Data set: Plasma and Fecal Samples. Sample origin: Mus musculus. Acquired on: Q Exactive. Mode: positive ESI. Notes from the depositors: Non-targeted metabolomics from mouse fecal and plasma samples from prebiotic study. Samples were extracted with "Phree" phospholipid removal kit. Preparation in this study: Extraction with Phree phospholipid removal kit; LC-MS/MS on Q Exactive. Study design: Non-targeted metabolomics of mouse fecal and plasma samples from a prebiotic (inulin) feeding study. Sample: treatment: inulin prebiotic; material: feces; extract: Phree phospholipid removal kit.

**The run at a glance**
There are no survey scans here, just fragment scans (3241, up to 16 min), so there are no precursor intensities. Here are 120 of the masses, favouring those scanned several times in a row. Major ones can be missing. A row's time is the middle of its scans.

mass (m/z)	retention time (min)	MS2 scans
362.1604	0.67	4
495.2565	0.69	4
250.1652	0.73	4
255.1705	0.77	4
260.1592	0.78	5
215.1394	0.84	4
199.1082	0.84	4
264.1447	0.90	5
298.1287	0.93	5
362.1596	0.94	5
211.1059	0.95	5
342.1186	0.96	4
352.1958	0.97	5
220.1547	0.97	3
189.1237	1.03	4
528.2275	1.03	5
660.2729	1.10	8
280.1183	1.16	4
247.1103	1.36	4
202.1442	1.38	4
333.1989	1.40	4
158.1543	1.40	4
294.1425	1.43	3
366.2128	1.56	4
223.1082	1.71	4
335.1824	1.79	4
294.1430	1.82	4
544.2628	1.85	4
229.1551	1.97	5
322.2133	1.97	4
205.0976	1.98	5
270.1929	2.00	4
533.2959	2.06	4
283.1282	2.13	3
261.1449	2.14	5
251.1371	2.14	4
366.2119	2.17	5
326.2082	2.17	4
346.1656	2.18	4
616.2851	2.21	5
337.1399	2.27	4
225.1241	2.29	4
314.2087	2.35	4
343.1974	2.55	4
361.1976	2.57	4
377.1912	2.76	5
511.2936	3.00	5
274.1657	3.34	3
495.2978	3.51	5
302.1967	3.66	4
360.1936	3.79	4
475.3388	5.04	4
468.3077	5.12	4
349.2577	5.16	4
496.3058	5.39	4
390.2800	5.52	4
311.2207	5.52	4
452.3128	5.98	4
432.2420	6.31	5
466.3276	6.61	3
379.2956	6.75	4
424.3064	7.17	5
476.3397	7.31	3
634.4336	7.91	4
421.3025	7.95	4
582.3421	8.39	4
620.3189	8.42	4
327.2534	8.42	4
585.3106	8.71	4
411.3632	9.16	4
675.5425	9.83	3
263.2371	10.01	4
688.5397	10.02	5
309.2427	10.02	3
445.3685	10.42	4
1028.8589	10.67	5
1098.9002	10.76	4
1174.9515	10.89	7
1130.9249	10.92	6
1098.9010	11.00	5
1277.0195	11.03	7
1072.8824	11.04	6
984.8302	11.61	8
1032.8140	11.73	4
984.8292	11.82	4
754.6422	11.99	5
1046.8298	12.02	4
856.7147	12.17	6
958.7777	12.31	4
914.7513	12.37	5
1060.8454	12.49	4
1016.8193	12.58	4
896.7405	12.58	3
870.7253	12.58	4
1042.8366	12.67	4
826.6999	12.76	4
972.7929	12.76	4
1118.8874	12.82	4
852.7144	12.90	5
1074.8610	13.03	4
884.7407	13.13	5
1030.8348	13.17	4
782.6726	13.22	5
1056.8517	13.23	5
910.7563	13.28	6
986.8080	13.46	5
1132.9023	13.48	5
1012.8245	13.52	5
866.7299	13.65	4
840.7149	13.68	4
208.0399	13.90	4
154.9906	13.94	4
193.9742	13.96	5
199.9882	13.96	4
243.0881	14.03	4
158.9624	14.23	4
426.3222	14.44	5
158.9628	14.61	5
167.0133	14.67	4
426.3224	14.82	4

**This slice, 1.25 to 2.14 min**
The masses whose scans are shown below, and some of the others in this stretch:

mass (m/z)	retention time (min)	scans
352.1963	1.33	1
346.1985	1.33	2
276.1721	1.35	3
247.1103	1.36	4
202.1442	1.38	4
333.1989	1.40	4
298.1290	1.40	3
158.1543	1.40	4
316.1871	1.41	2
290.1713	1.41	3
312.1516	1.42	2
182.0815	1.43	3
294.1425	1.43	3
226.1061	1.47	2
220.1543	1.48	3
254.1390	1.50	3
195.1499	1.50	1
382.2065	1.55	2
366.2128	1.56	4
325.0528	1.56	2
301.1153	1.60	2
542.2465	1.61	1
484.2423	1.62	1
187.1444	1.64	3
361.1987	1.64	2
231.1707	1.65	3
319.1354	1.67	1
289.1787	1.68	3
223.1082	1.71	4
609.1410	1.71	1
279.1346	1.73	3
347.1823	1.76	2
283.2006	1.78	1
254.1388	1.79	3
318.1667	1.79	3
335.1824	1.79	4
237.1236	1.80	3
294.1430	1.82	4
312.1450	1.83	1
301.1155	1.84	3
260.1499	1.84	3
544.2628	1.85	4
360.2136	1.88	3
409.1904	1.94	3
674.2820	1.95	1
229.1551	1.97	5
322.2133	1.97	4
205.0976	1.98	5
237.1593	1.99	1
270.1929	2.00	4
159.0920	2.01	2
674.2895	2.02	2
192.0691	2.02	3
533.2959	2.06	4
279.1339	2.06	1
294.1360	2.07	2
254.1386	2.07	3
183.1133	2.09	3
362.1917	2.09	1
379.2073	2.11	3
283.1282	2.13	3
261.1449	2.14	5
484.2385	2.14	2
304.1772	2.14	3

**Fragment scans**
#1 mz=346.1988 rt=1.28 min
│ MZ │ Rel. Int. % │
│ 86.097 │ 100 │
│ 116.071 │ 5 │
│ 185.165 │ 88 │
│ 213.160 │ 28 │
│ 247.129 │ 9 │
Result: Ion C15H28N3O6+, likely [M+H]+ of C15H27N3O6; structure open. Confidence 1.00. Likely class: Polypeptides.
Annotated peaks:
  86.097 C5H12N+
  116.071 C5H10NO2+
  185.165 C10H21N2O+
  213.160 C11H21N2O2+
  247.129 C10H19N2O5+ (loss of C5H9NO)

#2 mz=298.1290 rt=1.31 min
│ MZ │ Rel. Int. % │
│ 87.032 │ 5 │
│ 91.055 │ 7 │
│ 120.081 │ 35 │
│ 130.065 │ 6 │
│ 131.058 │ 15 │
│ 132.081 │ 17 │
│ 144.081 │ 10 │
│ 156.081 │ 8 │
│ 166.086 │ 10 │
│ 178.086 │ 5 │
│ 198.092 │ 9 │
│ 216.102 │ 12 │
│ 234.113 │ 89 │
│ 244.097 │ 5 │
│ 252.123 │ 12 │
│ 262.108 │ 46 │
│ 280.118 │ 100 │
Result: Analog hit: a known compound | O=CC(NC(Cc1ccccc1)C(=O)O)C(O)C(O)C(O)CO | [M+H]+ | delta -30.0106 | -CH2O. 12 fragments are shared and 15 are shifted. So [M+H]+ of C14H19NO6. The formula is firmer than the structure.
Annotated peaks:
  91.055 C7H7+
  120.081 C8H10N+
  130.065 C9H8N+
  132.081 C9H10N+
  144.081 C10H10N+
  156.081 C11H10N+
  166.086 C9H12NO2+
  178.086 C10H12NO2+
  198.092 C13H12NO+
  216.102 C13H14NO2+
  234.113 C13H16NO3+ (loss of CH2O2 + H2O)
  244.097 C14H14NO3+ (loss of 3 H2O)
  252.123 C13H18NO4+ (loss of CH2O2)
  262.108 C14H16NO4+ (loss of 2 H2O)
  280.118 C14H18NO5+ (loss of H2O)

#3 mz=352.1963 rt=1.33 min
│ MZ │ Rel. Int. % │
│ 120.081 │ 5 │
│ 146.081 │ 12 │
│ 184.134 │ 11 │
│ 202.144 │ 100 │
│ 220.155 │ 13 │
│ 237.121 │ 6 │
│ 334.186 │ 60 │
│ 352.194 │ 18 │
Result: Ion C15H30NO8+, likely [M+H]+ of C15H29NO8; structure open. Confidence 0.95.
Annotated peaks:
  120.081 C8H10N+
  146.081 C6H12NO3+
  184.134 C10H18NO2+
  202.144 C10H20NO3+
  220.155 C10H22NO4+
  334.186 C15H28NO7+ (loss of H2O)
  352.194 precursor

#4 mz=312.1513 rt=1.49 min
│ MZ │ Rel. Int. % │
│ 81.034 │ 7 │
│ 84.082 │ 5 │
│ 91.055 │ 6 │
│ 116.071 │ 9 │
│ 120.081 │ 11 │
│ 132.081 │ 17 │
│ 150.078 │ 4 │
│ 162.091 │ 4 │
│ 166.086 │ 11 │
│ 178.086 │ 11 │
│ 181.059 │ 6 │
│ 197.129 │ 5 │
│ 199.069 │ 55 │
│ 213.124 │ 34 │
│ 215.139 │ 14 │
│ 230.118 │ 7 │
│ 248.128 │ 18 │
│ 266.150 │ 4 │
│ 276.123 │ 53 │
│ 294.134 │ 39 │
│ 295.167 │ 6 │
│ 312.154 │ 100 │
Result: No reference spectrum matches. No formula scored well. Fragments with one fitting formula: 132.081 C9H10N+, 120.081 C8H10N+, 91.055 C7H7+, 84.082 C5H10N+, 81.034 C5H5O+. Often a marker: 120.081 (phenylalanine immonium); isomers are possible.

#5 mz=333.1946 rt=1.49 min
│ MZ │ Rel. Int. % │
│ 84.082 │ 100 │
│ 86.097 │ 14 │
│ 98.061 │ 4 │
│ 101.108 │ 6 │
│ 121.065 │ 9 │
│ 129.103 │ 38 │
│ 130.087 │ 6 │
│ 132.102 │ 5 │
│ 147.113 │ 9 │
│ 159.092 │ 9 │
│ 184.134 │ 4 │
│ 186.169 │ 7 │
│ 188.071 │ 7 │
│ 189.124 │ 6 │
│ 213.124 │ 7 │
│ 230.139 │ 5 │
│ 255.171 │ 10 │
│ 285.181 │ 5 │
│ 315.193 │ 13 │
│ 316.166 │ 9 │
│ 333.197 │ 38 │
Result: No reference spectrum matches. Tentative formulas, best first: C14H29N4O3S+ 0.14; C16H30ClN2O3+ 0.08. Fragments with one fitting formula: 159.092 C10H11N2+, 147.113 C6H15N2O2+, 130.087 C6H12NO2+, 129.103 C6H13N2O+, 121.065 C8H9O+, 101.108 C5H13N2+, 86.097 C5H12N+, 84.082 C5H10N+. Often a marker: 84.082 (lysine or pipecolate immonium); isomers are possible.

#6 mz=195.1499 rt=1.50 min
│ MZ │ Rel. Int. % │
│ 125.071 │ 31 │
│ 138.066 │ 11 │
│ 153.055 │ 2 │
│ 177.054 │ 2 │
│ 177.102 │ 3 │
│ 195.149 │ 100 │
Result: Tentative composition C11H19N2O+. Confidence 0.50.
Annotated peaks:
  125.071 C6H9N2O+ (loss of C5H10)
  195.149 precursor

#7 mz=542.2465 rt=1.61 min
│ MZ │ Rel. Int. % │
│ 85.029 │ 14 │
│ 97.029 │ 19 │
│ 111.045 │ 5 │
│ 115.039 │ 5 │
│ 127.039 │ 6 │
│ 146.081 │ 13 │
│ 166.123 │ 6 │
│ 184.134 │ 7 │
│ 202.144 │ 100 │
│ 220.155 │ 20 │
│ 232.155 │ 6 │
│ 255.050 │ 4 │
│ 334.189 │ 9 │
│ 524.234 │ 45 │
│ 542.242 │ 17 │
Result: Ion C22H40NO14+, likely [M+H]+ of C22H39NO14; structure open. Confidence 0.84. Likely class: Organooxygen compounds.
Annotated peaks:
  85.029 C4H5O2+
  97.029 C5H5O2+
  111.045 C6H7O2+
  115.039 C5H7O3+
  127.039 C6H7O3+
  146.081 C6H12NO3+
  166.123 C10H16NO+
  184.134 C10H18NO2+
  202.144 C10H20NO3+
  220.155 C10H22NO4+
  232.155 C11H22NO4+
  255.050 C11H11O7+
  524.234 C22H38NO13+ (loss of H2O)
  542.242 precursor

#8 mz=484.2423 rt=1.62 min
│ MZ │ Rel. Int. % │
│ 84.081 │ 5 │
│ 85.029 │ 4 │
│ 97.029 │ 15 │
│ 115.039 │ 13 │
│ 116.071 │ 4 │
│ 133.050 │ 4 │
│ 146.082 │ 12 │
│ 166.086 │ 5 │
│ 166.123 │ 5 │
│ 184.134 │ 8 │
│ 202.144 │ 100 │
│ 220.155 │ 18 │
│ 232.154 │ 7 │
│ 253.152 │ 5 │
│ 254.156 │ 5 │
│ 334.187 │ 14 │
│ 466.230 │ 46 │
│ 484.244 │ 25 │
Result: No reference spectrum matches. Tentative formulas, best first: C24H35N3NaO6+ 0.10. Fragments with one fitting formula: 166.123 C10H16NO+, 146.082 C6H12NO3+, 115.039 C5H7O3+, 97.029 C5H5O2+, 84.081 C5H10N+.

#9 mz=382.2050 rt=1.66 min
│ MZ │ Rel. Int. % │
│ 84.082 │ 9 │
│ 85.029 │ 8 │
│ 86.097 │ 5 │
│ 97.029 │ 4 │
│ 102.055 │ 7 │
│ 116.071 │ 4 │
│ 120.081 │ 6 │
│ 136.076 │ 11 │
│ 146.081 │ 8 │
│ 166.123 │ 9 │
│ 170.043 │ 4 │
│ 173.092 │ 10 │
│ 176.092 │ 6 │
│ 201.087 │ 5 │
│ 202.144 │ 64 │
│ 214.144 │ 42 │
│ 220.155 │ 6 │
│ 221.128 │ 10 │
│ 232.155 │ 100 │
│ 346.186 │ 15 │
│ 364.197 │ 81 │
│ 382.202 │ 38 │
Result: Ion C16H32NO9+, likely [M+H]+ of C16H31NO9; structure open. Confidence 0.88. Likely class: Organooxygen compounds.
Annotated peaks:
  84.082 C5H10N+
  85.029 C4H5O2+
  86.097 C5H12N+
  97.029 C5H5O2+
  102.055 C4H8NO2+
  116.071 C5H10NO2+
  120.081 C8H10N+
  136.076 C8H10NO+
  146.081 C6H12NO3+
  166.123 C10H16NO+
  176.092 C7H14NO4+
  202.144 C10H20NO3+
  214.144 C11H20NO3+
  220.155 C10H22NO4+
  232.155 C11H22NO4+
  346.186 C16H28NO7+ (loss of 2 H2O)
  364.197 C16H30NO8+ (loss of H2O)

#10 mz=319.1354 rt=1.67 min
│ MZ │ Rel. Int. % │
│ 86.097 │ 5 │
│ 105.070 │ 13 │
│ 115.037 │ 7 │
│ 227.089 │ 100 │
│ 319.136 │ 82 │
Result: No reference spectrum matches. No formula scored well. Fragments with one fitting formula: 105.070 C8H9+, 86.097 C5H12N+.

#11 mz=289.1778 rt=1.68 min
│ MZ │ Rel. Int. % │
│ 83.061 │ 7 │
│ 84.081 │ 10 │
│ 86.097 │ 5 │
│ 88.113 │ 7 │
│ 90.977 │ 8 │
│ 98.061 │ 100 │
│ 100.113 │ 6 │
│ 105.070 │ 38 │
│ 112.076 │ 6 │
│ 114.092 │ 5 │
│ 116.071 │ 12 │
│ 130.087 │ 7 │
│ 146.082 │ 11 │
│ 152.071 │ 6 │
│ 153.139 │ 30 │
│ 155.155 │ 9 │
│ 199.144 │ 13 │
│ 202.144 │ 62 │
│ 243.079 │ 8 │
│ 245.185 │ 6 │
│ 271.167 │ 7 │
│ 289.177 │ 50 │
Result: Tentative composition C13H25N2O5+. Confidence 0.60.
Annotated peaks:
  83.061 C4H7N2+
  84.081 C5H10N+
  86.097 C5H12N+
  88.113 C5H14N+
  98.061 C5H8NO+
  100.113 C6H14N+
  105.070 C8H9+
  112.076 C6H10NO+
  114.092 C6H12NO+
  116.071 C5H10NO2+
  130.087 C6H12NO2+
  146.082 C6H12NO3+
  152.071 C8H10NO2+
  153.139 C9H17N2+
  155.155 C9H19N2+
  199.144 C10H19N2O2+ (loss of C3H6O3)
  202.144 C10H20NO3+ (loss of C3H5NO2)
  271.167 C13H23N2O4+ (loss of H2O)
  289.177 precursor

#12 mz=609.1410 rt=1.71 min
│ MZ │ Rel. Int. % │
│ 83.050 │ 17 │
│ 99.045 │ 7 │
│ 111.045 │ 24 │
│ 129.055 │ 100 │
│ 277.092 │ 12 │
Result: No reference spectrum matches. Tentative formulas, best first: C34H25O11+ 0.28; C22H29N2O18+ 0.26; C25H30NaO16+ 0.20. Fragments with one fitting formula: 129.055 C6H9O3+, 111.045 C6H7O2+, 99.045 C5H7O2+, 83.050 C5H7O+.

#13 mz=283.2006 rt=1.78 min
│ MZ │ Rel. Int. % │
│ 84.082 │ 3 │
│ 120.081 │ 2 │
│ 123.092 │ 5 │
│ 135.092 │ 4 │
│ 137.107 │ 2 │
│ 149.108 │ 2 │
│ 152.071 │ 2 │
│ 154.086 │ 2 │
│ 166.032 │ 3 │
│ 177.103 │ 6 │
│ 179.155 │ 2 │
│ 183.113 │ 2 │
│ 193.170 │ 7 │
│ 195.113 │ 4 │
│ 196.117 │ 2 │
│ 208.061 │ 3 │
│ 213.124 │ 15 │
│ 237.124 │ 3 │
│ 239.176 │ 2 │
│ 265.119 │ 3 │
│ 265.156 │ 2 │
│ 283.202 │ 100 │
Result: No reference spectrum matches. No formula scored well. Fragments with one fitting formula: 152.071 C8H10NO2+, 149.108 C9H13N2+, 137.107 C8H13N2+, 135.092 C8H11N2+, 123.092 C7H11N2+, 120.081 C8H10N+, 84.082 C5H10N+. Often a marker: 84.082 (lysine or pipecolate immonium); isomers are possible.

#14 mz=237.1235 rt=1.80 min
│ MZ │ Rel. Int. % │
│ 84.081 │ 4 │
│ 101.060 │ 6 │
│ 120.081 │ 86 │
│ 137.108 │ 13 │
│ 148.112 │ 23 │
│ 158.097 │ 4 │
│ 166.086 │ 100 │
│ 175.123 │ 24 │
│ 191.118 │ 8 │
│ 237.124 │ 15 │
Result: Composition C12H17N2O3+; not identified further. Confidence 0.96.
Annotated peaks:
  84.081 C5H10N+
  101.060 C5H9O2+
  120.081 C8H10N+
  137.108 C8H13N2+
  148.112 C10H14N+ (loss of C2H3NO3)
  158.097 C11H12N+ (loss of CH5NO3)
  166.086 C9H12NO2+ (loss of C3H5NO)
  175.123 C11H15N2+ (loss of CH2O3)
  191.118 C11H15N2O+ (loss of CH2O2)
  237.124 precursor

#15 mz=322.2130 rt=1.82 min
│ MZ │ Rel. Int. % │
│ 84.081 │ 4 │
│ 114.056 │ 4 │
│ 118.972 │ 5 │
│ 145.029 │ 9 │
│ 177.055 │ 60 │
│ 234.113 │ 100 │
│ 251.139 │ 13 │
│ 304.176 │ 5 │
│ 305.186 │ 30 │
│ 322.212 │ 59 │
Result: Ion C17H28N3O3+, likely [M+H]+ of C17H27N3O3; structure open. Confidence 0.97. Likely class: Phenols.
Possible structures for C17H27N3O3 [M+H]+ (probability):
  COc1cc(C=CC(=O)NCCCNCCCCN)ccc1O (in silico): 0.18
  COc1cc(C=CC(=O)NCCCCNCCCN)ccc1O: 0.15
  other: 0.67
Annotated peaks:
  84.081 C5H10N+
  114.056 C5H8NO2+
  145.029 C9H5O2+
  177.055 C10H9O3+
  234.113 C13H16NO3+ (loss of C4H12N2)
  251.139 C13H19N2O3+ (loss of C4H9N)
  305.186 C17H25N2O3+ (loss of NH3)
  322.212 precursor

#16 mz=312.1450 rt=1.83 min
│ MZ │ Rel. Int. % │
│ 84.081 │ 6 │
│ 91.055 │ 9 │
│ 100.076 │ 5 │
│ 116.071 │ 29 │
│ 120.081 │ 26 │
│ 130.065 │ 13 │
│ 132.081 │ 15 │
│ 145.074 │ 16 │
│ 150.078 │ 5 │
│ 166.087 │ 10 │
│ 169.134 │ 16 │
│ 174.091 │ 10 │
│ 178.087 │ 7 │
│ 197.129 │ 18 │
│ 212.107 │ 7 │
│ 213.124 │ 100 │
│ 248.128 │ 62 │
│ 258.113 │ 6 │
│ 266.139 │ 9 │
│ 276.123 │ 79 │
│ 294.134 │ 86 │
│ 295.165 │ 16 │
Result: Ion C15H22NO6+, likely [M+H]+ of C15H21NO6; structure open. Confidence 0.94.
Possible structures for C15H21NO6 [M+H]+ (probability):
  CC1OC(O)(CNC(Cc2ccccc2)C(=O)O)C(O)C1O (in silico): 0.13
  other: 0.87
Annotated peaks:
  84.081 C5H10N+
  91.055 C7H7+
  100.076 C5H10NO+
  116.071 C5H10NO2+
  120.081 C8H10N+
  130.065 C9H8N+
  132.081 C9H10N+
  166.087 C9H12NO2+
  174.091 C11H12NO+
  178.087 C10H12NO2+
  212.107 C14H14NO+
  248.128 C14H18NO3+ (loss of CH2O2 + H2O)
  258.113 C15H16NO3+ (loss of 3 H2O)
  266.139 C14H20NO4+ (loss of CH2O2)
  276.123 C15H18NO4+ (loss of 2 H2O)
  294.134 C15H20NO5+ (loss of H2O)

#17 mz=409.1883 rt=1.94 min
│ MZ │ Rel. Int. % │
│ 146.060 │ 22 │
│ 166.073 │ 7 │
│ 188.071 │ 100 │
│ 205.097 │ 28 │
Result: Composition C22H25N4O4+; not identified further. Confidence 0.99. Likely class: Indoles and derivatives.
Annotated peaks:
  146.060 C9H8NO+
  188.071 C11H10NO2+
  205.097 C11H13N2O2+

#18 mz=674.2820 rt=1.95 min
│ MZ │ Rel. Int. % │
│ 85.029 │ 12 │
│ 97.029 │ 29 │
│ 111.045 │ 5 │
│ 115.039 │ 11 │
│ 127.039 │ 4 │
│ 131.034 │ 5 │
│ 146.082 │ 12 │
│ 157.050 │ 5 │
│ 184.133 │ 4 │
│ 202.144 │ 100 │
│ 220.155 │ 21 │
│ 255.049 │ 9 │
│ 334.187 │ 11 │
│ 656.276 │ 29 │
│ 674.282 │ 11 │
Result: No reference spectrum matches. No formula scored well. Fragments with one fitting formula: 146.082 C6H12NO3+, 115.039 C5H7O3+, 97.029 C5H5O2+, 85.029 C4H5O2+.

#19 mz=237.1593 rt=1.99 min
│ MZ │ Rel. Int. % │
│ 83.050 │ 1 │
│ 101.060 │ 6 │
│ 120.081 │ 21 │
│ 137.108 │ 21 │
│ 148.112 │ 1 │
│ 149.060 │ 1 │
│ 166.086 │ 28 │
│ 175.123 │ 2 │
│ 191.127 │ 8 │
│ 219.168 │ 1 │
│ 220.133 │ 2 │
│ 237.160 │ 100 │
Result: Composition C13H21N2O2+; not identified further. Confidence 0.98.
Annotated peaks:
  83.050 C5H7O+
  101.060 C5H9O2+
  120.081 C8H10N+
  137.108 C8H13N2+
  148.112 C10H14N+ (loss of C3H7NO2)
  149.060 C9H9O2+ (loss of C4H12N2)
  166.086 C9H12NO2+ (loss of C4H9N)
  175.123 C11H15N2+ (loss of C2H6O2)
  220.133 C13H18NO2+ (loss of NH3)
  237.160 precursor

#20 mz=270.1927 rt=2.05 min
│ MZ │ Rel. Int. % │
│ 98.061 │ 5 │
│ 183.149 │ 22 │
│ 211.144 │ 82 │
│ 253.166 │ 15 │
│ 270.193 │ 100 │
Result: Composition C12H24N5O2+; not identified further. Confidence 1.00. Likely class: Carboxylic acids and derivatives.
Annotated peaks:
  98.061 C5H8NO+
  183.149 C10H19N2O+ (loss of C2H5N3O)
  211.144 C11H19N2O2+ (loss of CH5N3)
  253.166 C12H21N4O2+ (loss of NH3)
  270.193 precursor

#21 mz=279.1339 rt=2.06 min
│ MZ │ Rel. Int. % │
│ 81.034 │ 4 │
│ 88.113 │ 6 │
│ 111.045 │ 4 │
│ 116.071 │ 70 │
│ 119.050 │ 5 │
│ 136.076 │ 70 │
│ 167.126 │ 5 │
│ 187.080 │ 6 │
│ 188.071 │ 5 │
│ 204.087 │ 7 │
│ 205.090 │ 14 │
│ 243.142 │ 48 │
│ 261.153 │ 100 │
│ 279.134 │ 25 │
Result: Tentative composition C14H19N2O4+.

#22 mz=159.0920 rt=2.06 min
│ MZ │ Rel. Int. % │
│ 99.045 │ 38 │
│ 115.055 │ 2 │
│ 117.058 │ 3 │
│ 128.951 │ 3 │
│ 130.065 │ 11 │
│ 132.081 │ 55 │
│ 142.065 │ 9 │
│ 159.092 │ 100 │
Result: Composition C10H11N2+; not identified further. Confidence 1.00.
Annotated peaks:
  115.055 C9H7+ (loss of CH4N2)
  130.065 C9H8N+ (loss of CH3N)
  132.081 C9H10N+ (loss of HCN)
  142.065 C10H8N+ (loss of NH3)
  159.092 precursor

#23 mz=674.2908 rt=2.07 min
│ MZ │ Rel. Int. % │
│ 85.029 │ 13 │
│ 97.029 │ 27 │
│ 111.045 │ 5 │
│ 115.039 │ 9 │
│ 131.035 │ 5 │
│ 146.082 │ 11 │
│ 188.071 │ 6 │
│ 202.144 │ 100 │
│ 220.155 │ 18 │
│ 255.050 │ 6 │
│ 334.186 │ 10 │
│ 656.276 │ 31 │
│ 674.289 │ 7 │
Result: Formula only (level 4): C34H41F2N3O9, [M+H]+.
Annotated peaks:
  85.029 C4H5O2+
  115.039 C5H7O3+
  131.035 C5H7O4+
  146.082 C6H12NO3+
  188.071 C11H10NO2+
  202.144 C10H20NO3+
  220.155 C10H22NO4+
  255.050 C11H11O7+
  334.186 C15H28NO7+
  656.276 C34H40F2N3O8+ (loss of H2O)
  674.289 precursor

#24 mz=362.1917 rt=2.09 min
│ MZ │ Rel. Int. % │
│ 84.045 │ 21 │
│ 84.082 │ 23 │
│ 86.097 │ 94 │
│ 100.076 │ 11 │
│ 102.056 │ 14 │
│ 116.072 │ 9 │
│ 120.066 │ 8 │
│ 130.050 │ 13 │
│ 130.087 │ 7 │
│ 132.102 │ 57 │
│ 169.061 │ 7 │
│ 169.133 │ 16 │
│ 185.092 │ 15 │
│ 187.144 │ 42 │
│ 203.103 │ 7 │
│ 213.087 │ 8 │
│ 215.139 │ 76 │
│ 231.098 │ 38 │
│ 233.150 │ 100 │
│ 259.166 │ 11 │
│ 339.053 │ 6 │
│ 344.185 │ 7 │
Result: [M+H]+ of C15H27N3O7; a weak lead is Glu-Thr-Ile, CCC(C)C(NC(=O)C(NC(=O)C(N)CCC(=O)O)C(C)O)C(=O)O or something close to it. Confidence 0.51.
Possible structures for C15H27N3O7 [M+H]+ (probability):
  Glu-Thr-Ile, CCC(C)C(NC(=O)C(NC(=O)C(N)CCC(=O)O)C(C)O)C(=O)O: 0.07
  Glu-Thr-Leu, CC(C)CC(NC(=O)C(NC(=O)C(N)CCC(=O)O)C(C)O)C(=O)O: 0.05
  CCC(C)C(NC(=O)C(NC(=O)CCC(N)C(=O)O)C(C)O)C(=O)O (in silico): 0.05
  CC(C)CC(NC(=O)C(NC(=O)CCC(N)C(=O)O)C(C)O)C(=O)O (in silico): 0.03
  other: 0.80
Annotated peaks:
  84.045 C4H6NO+
  84.082 C5H10N+
  86.097 C5H12N+
  100.076 C5H10NO+
  102.056 C4H8NO2+
  116.072 C5H10NO2+
  120.066 C4H10NO3+
  130.050 C5H8NO3+
  130.087 C6H12NO2+
  132.102 C6H14NO2+
  169.061 C7H9N2O3+
  169.133 C9H17N2O+
  185.092 C8H13N2O3+
  187.144 C9H19N2O2+
  203.103 C8H15N2O4+
  213.087 C9H13N2O4+
  215.139 C10H19N2O3+
  231.098 C9H15N2O5+
  233.150 C10H21N2O4+
  259.166 C12H23N2O4+

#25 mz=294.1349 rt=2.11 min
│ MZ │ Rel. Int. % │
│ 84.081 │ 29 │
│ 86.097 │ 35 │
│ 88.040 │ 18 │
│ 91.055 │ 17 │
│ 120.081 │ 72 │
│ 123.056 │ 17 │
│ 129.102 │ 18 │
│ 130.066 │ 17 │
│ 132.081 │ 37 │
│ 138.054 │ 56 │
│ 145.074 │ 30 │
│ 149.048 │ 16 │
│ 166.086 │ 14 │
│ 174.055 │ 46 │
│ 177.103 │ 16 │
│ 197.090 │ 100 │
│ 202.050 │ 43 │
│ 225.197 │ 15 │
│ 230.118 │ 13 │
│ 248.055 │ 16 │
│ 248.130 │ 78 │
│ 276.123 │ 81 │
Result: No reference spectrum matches. No formula scored well. Losses from the precursor: CH2O2 to 248.130, C6H10O5 to 132.081, C8H13NO5 to 91.055. Fragments with one fitting formula: 132.081 C9H10N+, 130.066 C9H8N+, 129.102 C6H13N2O+, 120.081 C8H10N+, 91.055 C7H7+, 88.040 C3H6NO2+, 86.097 C5H12N+, 84.081 C5H10N+. Often a marker: 130.066 (indole methylene), 120.081 (phenylalanine immonium), 91.055 (benzyl or tropylium); isomers are possible.

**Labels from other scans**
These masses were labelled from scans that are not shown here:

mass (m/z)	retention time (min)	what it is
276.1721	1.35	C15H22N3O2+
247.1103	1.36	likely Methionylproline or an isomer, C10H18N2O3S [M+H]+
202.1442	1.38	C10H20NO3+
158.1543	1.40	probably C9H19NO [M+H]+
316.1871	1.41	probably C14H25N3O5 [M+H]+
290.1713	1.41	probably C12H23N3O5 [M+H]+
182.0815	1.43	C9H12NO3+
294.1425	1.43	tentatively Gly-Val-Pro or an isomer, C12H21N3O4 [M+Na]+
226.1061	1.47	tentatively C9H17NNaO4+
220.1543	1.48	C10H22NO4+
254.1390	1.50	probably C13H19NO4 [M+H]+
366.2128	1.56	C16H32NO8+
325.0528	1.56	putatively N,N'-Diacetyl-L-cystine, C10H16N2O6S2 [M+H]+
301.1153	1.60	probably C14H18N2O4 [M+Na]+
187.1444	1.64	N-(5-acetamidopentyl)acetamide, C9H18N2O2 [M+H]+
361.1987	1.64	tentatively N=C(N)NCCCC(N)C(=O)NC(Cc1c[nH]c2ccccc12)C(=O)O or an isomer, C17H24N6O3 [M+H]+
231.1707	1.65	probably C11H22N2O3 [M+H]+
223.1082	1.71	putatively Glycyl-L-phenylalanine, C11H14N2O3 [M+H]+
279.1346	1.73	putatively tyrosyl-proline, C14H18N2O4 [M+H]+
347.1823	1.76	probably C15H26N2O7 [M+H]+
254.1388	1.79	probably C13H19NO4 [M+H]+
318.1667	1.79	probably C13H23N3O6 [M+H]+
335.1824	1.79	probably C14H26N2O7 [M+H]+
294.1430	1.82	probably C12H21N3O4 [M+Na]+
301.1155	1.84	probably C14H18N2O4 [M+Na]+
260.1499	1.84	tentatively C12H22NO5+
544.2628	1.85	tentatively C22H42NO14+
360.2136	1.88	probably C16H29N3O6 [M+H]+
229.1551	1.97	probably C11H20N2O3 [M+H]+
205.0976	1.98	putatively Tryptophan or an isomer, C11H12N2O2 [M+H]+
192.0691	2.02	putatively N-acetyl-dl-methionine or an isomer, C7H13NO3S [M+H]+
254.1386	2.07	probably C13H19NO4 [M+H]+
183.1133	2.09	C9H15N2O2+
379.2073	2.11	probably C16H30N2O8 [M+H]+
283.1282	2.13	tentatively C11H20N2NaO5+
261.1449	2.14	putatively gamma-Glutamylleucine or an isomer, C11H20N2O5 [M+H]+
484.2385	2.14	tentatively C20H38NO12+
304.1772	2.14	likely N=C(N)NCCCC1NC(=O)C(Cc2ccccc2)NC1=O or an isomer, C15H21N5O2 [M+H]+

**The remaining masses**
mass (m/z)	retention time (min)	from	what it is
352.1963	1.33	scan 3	probably C15H29NO8 [M+H]+
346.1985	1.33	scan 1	probably C15H27N3O6 [M+H]+
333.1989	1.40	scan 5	not assigned
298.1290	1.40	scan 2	probably C14H19NO6 [M+H]+
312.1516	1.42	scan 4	not assigned
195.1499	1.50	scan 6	tentatively C11H19N2O+
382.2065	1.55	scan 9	probably C16H31NO9 [M+H]+
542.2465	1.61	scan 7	probably C22H39NO14 [M+H]+
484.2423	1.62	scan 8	not assigned
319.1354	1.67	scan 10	not assigned
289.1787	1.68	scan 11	tentatively C13H25N2O5+
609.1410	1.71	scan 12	not assigned
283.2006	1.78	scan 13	not assigned
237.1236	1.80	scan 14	C12H17N2O3+
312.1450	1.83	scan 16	probably C15H21NO6 [M+H]+
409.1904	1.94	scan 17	C22H25N4O4+
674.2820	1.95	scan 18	not assigned
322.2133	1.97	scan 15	probably C17H27N3O3 [M+H]+
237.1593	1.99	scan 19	C13H21N2O2+
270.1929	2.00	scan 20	C12H24N5O2+
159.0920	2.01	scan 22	C10H11N2+
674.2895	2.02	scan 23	probably C34H41F2N3O9 [M+H]+
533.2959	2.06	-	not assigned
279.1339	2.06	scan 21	tentatively C14H19N2O4+
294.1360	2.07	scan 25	not assigned
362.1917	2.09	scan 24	tentatively Glu-Thr-Ile or an isomer, C15H27N3O7 [M+H]+